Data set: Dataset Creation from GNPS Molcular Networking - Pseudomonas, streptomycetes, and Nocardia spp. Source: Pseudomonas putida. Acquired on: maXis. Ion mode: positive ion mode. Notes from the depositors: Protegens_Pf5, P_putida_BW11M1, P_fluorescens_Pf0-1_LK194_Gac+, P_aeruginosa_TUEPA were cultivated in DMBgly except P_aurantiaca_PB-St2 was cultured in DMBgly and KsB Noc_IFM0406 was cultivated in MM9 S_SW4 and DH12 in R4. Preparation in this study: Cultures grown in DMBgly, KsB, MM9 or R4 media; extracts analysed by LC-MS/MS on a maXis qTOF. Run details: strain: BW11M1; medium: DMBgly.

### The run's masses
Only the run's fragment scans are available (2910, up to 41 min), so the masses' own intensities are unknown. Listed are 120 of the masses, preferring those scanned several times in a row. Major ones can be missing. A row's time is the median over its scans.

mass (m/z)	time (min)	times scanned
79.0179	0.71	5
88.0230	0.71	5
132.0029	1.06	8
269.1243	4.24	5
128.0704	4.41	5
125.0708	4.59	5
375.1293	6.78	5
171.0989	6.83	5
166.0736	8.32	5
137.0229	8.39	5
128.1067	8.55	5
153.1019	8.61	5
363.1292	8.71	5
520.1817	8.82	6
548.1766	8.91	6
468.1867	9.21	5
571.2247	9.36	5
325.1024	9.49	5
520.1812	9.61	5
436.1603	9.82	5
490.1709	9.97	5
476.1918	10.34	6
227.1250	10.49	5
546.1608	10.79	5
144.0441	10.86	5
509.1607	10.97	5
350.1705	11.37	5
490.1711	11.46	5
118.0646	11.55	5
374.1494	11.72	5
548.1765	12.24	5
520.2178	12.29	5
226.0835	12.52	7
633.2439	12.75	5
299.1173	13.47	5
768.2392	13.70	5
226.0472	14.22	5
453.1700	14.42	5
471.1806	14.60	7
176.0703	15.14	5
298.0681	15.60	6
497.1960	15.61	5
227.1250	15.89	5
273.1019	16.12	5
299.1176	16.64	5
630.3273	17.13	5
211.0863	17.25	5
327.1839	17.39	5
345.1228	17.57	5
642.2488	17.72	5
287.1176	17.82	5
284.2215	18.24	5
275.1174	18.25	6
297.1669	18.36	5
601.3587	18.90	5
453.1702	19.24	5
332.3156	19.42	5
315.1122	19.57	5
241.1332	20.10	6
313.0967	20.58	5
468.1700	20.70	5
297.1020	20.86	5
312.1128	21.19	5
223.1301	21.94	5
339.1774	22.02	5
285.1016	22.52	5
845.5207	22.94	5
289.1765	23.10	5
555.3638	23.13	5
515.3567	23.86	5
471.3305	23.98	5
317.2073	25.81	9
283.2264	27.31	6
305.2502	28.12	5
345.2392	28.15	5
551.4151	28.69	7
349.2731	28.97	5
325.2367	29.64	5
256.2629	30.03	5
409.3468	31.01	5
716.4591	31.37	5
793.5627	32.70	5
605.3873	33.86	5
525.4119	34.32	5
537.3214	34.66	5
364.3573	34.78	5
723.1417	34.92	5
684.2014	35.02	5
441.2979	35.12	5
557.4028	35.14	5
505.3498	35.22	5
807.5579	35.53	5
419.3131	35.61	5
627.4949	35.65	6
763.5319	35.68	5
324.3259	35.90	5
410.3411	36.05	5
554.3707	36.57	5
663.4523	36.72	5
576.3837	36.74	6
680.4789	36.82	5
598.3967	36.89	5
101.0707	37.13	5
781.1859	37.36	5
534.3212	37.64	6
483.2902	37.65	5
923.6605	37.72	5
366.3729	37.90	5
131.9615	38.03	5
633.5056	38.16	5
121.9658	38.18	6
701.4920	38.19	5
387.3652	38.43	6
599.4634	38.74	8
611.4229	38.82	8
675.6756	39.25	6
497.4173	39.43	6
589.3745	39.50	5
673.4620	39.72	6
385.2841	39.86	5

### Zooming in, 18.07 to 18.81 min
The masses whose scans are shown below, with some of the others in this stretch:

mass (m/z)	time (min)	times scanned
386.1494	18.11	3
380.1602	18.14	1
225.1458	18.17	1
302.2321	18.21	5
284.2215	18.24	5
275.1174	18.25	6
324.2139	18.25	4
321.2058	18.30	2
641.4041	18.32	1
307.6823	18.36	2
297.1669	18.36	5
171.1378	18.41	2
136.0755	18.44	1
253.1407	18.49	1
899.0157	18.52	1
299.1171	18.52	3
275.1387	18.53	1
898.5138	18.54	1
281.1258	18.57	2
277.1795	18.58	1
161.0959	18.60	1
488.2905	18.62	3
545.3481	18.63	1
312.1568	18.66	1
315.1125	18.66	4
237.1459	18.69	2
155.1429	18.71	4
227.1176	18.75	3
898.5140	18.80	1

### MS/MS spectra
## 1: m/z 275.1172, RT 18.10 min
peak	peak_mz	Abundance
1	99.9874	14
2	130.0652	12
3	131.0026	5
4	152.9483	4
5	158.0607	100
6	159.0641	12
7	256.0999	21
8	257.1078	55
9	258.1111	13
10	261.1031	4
Ion C18H15N2O+, likely [M+H]+ of C18H14N2O; structure open. Confidence 0.92.
Assigned peaks: 130.0652: C9H8N+; 158.0607: C10H8NO+; 256.0999: C18H12N2+•; 257.1078: C18H13N2+ (H2O lost)

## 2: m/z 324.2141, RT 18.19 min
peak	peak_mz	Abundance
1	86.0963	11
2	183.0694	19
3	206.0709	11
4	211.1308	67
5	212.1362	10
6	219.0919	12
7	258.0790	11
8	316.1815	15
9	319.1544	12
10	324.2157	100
The ion is C16H31NNaO4+. This scan alone may not settle the call.

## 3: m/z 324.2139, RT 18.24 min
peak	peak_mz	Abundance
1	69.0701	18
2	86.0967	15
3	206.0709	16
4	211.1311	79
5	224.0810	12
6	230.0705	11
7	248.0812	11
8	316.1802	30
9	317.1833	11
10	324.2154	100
Ion C16H31NNaO4+, likely [M+Na]+ of C16H31NO4; structure open. Confidence 0.98.
Assigned peaks: 69.0701: C5H9+; 86.0967: C5H12N+; 211.1311: C10H20NaO3+; 324.2154: C16H31NNaO4+ (precursor)

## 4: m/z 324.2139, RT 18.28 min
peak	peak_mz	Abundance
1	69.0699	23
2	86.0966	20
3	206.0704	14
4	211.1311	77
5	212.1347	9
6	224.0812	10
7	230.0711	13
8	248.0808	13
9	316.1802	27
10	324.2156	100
Ion C16H31NNaO4+, likely [M+Na]+ of C16H31NO4; structure open. Confidence 0.98.
Assigned peaks: 69.0699: C5H9+; 86.0966: C5H12N+; 211.1311: C10H20NaO3+; 324.2156: C16H31NNaO4+ (precursor)

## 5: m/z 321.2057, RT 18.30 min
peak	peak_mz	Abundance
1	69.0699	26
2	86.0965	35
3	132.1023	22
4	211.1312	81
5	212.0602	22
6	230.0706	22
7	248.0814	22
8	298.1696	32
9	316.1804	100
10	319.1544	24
Small ions: 132.1023 C6H14NO2+, 86.0965 C5H12N+, 69.0699 C5H9+. Formula: undetermined. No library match.

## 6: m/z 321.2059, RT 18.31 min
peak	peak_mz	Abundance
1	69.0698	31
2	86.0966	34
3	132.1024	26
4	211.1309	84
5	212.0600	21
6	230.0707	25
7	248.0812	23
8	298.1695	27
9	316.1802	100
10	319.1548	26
Small ions: 132.1024 C6H14NO2+, 86.0966 C5H12N+, 69.0698 C5H9+. Formula: undetermined. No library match.

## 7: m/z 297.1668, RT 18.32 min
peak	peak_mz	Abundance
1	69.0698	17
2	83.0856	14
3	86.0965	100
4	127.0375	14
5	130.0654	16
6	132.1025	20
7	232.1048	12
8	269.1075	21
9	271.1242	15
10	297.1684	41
Small ions: 132.1025 C6H14NO2+, 86.0965 C5H12N+, 83.0856 C6H11+, 69.0698 C5H9+. Formula: undetermined. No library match.

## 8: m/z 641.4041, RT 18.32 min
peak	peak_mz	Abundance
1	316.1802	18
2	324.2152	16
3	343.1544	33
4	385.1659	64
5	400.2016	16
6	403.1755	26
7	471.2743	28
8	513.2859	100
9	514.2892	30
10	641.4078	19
Formula: undetermined. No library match.

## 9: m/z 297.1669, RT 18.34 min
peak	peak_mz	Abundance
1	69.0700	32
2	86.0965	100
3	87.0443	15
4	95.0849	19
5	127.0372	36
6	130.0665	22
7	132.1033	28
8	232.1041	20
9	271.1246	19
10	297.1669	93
Small ions: 87.0443 C4H7O2+, 86.0965 C5H12N+, 69.0700 C5H9+. Formula: undetermined. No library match.

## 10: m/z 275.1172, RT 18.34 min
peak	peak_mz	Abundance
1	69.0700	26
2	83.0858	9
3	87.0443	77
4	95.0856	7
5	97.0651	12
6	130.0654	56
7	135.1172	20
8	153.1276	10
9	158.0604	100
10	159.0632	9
Ion C18H15N2O+, likely [M+H]+ of C18H14N2O; structure open. This scan alone may not settle the call. Confidence 0.75.
Assigned peaks: 97.0651: C6H9O+; 130.0654: C9H8N+; 158.0604: C10H8NO+

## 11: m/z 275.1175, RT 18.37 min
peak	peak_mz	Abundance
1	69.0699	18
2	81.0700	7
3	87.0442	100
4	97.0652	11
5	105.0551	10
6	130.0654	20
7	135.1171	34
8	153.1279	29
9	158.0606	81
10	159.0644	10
Small ions: 153.1279 C10H17O+, 135.1171 C10H15+, 130.0654 C9H8N+, 105.0551 C4H9O3+, 97.0652 C6H9O+, 87.0442 C4H7O2+, 81.0700 C6H9+, 69.0699 C5H9+. Formula: undetermined. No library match.

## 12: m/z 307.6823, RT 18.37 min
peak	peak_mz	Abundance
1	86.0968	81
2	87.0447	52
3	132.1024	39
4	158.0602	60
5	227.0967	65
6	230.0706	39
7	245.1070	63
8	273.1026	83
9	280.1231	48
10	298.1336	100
Small ions: 87.0447 C4H7O2+, 86.0968 C5H12N+. Formula: undetermined. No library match.

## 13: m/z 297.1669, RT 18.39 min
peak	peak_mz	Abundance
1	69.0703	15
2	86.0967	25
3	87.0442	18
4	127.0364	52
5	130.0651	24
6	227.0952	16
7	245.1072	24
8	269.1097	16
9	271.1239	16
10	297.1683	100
Small ions: 130.0651 C9H8N+, 87.0442 C4H7O2+, 86.0967 C5H12N+, 69.0703 C5H9+. Formula: undetermined. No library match.

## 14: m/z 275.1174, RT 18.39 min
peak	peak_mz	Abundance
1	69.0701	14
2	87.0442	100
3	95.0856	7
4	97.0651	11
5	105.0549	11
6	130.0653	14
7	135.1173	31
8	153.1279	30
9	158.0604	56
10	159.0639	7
Small ions: 153.1279 C10H17O+, 135.1173 C10H15+, 130.0653 C9H8N+, 105.0549 C4H9O3+, 97.0651 C6H9O+, 95.0856 C7H11+, 87.0442 C4H7O2+, 69.0701 C5H9+. Formula: undetermined. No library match.

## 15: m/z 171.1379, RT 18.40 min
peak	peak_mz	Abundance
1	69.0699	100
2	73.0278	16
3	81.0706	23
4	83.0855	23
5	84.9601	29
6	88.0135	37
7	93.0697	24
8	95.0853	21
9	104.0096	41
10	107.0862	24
Ion C10H19O2+, likely [M+H]+ of C10H18O2; structure open. Confidence 0.72.
Chance of each structure for C10H18O2 [M+H]+: delta-Decalactone, CCCCCC1CCCC(=O)O1: 10%; C=CC1(C)CCC(C(C)(C)O)O1: 4%; 3-pentyloxan-2-one, CCCCCC1CCCOC1=O: 3%; none of these: 83%
Assigned peaks: 69.0699: C5H9+; 73.0278: C3H5O2+ (C7H14 lost); 81.0706: C6H9+ (C4H10O2 lost); 83.0855: C6H11+ (C4H8O2 lost); 93.0697: C7H9+; 95.0853: C7H11+ (C3H8O2 lost); 107.0862: C8H11+

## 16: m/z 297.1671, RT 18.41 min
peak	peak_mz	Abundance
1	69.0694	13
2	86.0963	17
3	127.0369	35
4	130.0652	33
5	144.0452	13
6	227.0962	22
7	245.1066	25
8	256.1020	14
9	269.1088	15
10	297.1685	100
Small ions: 130.0652 C9H8N+, 86.0963 C5H12N+, 69.0694 C5H9+. Formula: undetermined. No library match.

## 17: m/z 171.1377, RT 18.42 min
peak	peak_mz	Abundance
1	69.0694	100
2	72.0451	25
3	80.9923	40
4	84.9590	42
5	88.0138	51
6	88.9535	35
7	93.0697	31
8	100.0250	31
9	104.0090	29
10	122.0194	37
Small ions: 69.0694 C5H9+. Formula: undetermined. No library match.

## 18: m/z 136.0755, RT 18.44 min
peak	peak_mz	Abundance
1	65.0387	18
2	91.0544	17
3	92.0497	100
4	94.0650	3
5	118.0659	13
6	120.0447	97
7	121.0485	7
The ion is C8H10NO+. Confidence 1.00.
Assigned peaks: 65.0387: C5H5+ (C3H5NO lost); 91.0544: C7H7+ (CH3NO lost); 92.0497: C6H6N+ (C2H4O lost); 118.0659: C8H8N+ (H2O lost); 120.0447: C7H6NO+ (CH4 lost)

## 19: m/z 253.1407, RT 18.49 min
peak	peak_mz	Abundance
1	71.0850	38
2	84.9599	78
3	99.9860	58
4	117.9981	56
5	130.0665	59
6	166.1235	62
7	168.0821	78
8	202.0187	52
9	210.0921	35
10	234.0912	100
Small ions: 71.0850 C5H11+. Formula: undetermined. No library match.

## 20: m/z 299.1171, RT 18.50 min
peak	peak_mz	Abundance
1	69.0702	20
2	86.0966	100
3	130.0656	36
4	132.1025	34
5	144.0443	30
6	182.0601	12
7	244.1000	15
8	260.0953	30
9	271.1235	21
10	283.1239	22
Losses from the precursor: CO to 271.1235. Small ions: 132.1025 C6H14NO2+, 130.0656 C9H8N+, 86.0966 C5H12N+, 69.0702 C5H9+. Formula: undetermined. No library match.

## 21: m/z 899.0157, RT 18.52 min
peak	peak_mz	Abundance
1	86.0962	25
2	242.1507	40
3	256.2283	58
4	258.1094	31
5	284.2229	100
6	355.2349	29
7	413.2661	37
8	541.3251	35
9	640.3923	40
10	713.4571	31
Small ions: 86.0962 C5H12N+. Formula: undetermined. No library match.

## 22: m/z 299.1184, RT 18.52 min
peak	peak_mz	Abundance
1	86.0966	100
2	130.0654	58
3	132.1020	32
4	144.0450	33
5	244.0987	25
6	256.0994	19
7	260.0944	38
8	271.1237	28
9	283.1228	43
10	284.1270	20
Losses from the precursor: CO to 271.1237. Small ions: 132.1020 C6H14NO2+, 130.0654 C9H8N+, 86.0966 C5H12N+. Ranked ion formulas (unconfirmed): C20H15N2O+ 0.11. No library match.

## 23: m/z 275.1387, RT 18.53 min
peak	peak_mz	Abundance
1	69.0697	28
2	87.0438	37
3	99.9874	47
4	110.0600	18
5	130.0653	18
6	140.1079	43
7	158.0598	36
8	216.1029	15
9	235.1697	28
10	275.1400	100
Small ions: 130.0653 C9H8N+, 110.0600 C6H8NO+, 87.0438 C4H7O2+, 69.0697 C5H9+. Formula: undetermined. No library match.

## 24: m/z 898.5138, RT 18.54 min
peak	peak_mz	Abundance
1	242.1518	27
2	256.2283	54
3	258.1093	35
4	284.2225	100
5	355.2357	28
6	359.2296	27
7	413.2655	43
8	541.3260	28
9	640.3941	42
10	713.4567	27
Formula: undetermined. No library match.

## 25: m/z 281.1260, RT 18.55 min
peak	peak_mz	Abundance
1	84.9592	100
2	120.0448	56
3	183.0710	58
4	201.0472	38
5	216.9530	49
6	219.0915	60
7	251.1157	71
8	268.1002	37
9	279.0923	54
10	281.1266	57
Losses from the precursor: CH2O to 251.1157. Formula: undetermined. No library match.

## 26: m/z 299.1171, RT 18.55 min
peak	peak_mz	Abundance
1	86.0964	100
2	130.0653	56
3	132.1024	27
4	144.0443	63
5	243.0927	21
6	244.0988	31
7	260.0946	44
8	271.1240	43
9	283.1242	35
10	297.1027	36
Losses from the precursor: CO to 271.1240. Ranked ion formulas (unconfirmed): C20H15N2O+ 0.73. The first would be C20H14N2O as [M+H]+. Under C20H15N2O+: peaks explained: 271.1240 C19H15N2+, 243.0927 C17H11N2+, 144.0443 C9H6NO+, 130.0653 C9H8N+. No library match.

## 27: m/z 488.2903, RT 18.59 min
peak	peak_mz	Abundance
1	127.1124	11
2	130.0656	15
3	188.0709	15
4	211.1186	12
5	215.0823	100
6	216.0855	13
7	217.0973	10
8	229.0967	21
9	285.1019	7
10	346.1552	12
Small ions: 130.0656 C9H8N+, 127.1124 C8H15O+. Formula: undetermined. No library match.

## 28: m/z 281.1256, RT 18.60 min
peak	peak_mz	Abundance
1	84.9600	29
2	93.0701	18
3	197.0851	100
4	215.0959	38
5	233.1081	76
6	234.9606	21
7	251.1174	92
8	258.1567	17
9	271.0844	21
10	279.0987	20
Small ions: 93.0701 C7H9+. Formula: undetermined. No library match.

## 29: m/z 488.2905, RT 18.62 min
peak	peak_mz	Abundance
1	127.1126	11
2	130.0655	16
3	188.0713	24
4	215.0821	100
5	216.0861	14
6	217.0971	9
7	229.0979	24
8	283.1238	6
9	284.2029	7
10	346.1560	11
Small ions: 130.0655 C9H8N+, 127.1126 C8H15O+. Formula: undetermined. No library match.

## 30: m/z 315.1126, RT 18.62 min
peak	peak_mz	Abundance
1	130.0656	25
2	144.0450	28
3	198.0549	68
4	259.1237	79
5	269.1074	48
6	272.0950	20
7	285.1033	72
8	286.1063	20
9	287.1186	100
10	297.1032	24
Ion C20H15N2O2+, likely [M+H]+ of C20H14N2O2; structure open. Confidence 0.98.
Assigned peaks: 130.0656: C9H8N+; 144.0450: C9H6NO+; 198.0549: C12H8NO2+; 259.1237: C18H15N2+ (C2O2 lost); 269.1074: C19H13N2+ (CH2O2 lost); 272.0950: C18H12N2O+•; 285.1033: C19H13N2O+ (CH2O lost); 287.1186: C19H15N2O+ (CO lost); 297.1032: C20H13N2O+ (H2O lost)

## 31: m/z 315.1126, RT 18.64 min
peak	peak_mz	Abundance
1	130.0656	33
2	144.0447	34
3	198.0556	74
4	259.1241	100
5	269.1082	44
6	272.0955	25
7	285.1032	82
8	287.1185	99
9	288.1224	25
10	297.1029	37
Ion C20H15N2O2+, likely [M+H]+ of C20H14N2O2; structure open. Confidence 0.98.
Assigned peaks: 130.0656: C9H8N+; 144.0447: C9H6NO+; 198.0556: C12H8NO2+; 259.1241: C18H15N2+ (C2O2 lost); 269.1082: C19H13N2+ (CH2O2 lost); 272.0955: C18H12N2O+•; 285.1032: C19H13N2O+ (CH2O lost); 287.1185: C19H15N2O+ (CO lost); 297.1029: C20H13N2O+ (H2O lost)

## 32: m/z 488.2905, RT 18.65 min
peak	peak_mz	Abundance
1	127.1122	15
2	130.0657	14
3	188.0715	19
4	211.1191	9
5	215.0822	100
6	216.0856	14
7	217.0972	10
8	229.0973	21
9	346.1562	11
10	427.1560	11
Small ions: 130.0657 C9H8N+, 127.1122 C8H15O+. Formula: undetermined. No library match.

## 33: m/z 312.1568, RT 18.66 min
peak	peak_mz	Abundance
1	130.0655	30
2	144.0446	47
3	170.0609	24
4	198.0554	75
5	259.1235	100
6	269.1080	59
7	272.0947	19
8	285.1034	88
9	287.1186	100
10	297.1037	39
Small ions: 130.0655 C9H8N+. Formula: undetermined. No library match.

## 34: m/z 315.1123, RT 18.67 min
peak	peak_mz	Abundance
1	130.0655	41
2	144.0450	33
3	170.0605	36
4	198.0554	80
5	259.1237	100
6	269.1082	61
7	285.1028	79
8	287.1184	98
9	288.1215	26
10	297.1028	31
Ion C20H15N2O2+, likely [M+H]+ of C20H14N2O2; structure open. Confidence 0.98.
Assigned peaks: 130.0655: C9H8N+; 144.0450: C9H6NO+; 170.0605: C11H8NO+; 198.0554: C12H8NO2+; 259.1237: C18H15N2+ (C2O2 lost); 269.1082: C19H13N2+ (CH2O2 lost); 285.1028: C19H13N2O+ (CH2O lost); 287.1184: C19H15N2O+ (CO lost); 297.1028: C20H13N2O+ (H2O lost)

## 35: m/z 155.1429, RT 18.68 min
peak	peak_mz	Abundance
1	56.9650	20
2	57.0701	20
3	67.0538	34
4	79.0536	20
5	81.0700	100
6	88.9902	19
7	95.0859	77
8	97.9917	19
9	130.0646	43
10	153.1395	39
The ion is C10H19O+. Confidence 1.00.
Chance of each structure for C10H18O [M+H]+: Eucalyptol, CC12CCC(CC1)C(C)(C)O2: 10%; Fenchol, CC12CCC(C1)C(C)(C)C2O: 9%; menthone, CC1CCC(C(C)C)C(=O)C1: 8%; none of these: 73%
Assigned peaks: 57.0701: C4H9+ (C6H10O lost); 67.0538: C5H7+ (C5H12O lost); 79.0536: C6H7+; 81.0700: C6H9+ (C4H10O lost); 95.0859: C7H11+ (C3H8O lost)

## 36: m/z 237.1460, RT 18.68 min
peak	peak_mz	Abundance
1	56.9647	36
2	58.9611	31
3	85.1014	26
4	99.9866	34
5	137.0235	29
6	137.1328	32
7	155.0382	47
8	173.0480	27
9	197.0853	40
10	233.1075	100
Small ions: 137.1328 C10H17+, 85.1014 C6H13+. Formula: undetermined. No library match.

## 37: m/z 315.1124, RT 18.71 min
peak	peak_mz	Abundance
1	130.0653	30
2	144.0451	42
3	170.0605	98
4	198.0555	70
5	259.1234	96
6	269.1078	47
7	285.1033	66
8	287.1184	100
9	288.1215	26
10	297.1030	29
Ion C20H15N2O2+, likely [M+H]+ of C20H14N2O2; structure open. Confidence 0.98.
Assigned peaks: 130.0653: C9H8N+; 144.0451: C9H6NO+; 170.0605: C11H8NO+; 198.0555: C12H8NO2+; 259.1234: C18H15N2+ (C2O2 lost); 269.1078: C19H13N2+ (CH2O2 lost); 285.1033: C19H13N2O+ (CH2O lost); 287.1184: C19H15N2O+ (CO lost); 297.1030: C20H13N2O+ (H2O lost)

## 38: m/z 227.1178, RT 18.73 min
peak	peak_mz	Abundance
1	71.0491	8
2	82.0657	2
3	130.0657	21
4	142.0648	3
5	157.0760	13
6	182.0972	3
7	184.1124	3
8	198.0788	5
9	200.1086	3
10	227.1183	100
The ion is C14H15N2O+. Confidence 1.00.
Assigned peaks: 71.0491: C4H7O+; 82.0657: C5H8N+; 130.0657: C9H8N+ (C5H7NO lost); 142.0648: C10H8N+ (C4H7NO lost); 157.0760: C10H9N2+ (C4H6O lost); 182.0972: C13H12N+ (CH3NO lost); 184.1124: C13H14N+ (HNCO lost); 198.0788: C12H10N2O+•; 227.1183: C14H15N2O+ (precursor)

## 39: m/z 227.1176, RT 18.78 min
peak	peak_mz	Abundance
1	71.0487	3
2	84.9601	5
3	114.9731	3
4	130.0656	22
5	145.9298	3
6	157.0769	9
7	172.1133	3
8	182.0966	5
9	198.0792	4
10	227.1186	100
The ion is C14H15N2O+. Confidence 1.00.
Assigned peaks: 71.0487: C4H7O+; 130.0656: C9H8N+ (C5H7NO lost); 157.0769: C10H9N2+ (C4H6O lost); 172.1133: C12H14N+ (C2HNO lost); 182.0966: C13H12N+ (CH3NO lost); 198.0792: C12H10N2O+•; 227.1186: C14H15N2O+ (precursor)

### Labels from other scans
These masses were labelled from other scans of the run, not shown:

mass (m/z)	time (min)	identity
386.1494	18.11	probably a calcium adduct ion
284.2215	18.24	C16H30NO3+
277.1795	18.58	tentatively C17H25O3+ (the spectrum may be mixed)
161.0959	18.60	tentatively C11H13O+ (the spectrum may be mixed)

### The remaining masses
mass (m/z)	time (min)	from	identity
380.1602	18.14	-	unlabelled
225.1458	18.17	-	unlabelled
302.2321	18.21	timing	probably [M+H]+ of the molecule that gives 324.2139 (C16H31NO4)
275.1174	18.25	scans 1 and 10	probably C18H14N2O [M+H]+
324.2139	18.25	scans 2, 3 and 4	probably C16H31NO4 [M+Na]+
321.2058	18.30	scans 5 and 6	unlabelled
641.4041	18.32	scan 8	unlabelled
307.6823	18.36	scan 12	unlabelled
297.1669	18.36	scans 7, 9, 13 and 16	unlabelled
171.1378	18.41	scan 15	probably C10H18O2 [M+H]+
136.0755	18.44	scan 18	C8H10NO+
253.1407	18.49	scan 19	unlabelled
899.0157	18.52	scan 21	unlabelled
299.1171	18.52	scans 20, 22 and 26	unlabelled
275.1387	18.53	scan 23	unlabelled
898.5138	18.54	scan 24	unlabelled
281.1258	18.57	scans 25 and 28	unlabelled
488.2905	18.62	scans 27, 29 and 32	unlabelled
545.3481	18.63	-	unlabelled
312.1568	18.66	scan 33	unlabelled
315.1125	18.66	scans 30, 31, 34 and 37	probably C20H14N2O2 [M+H]+
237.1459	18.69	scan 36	unlabelled
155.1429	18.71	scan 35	C10H19O+
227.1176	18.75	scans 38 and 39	C14H15N2O+
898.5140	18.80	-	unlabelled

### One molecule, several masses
- At 18.25 min, 2 masses probably come from one molecule, C16H31NO4: 324.2139 [M+Na]+ and 302.2321 [M+H]+.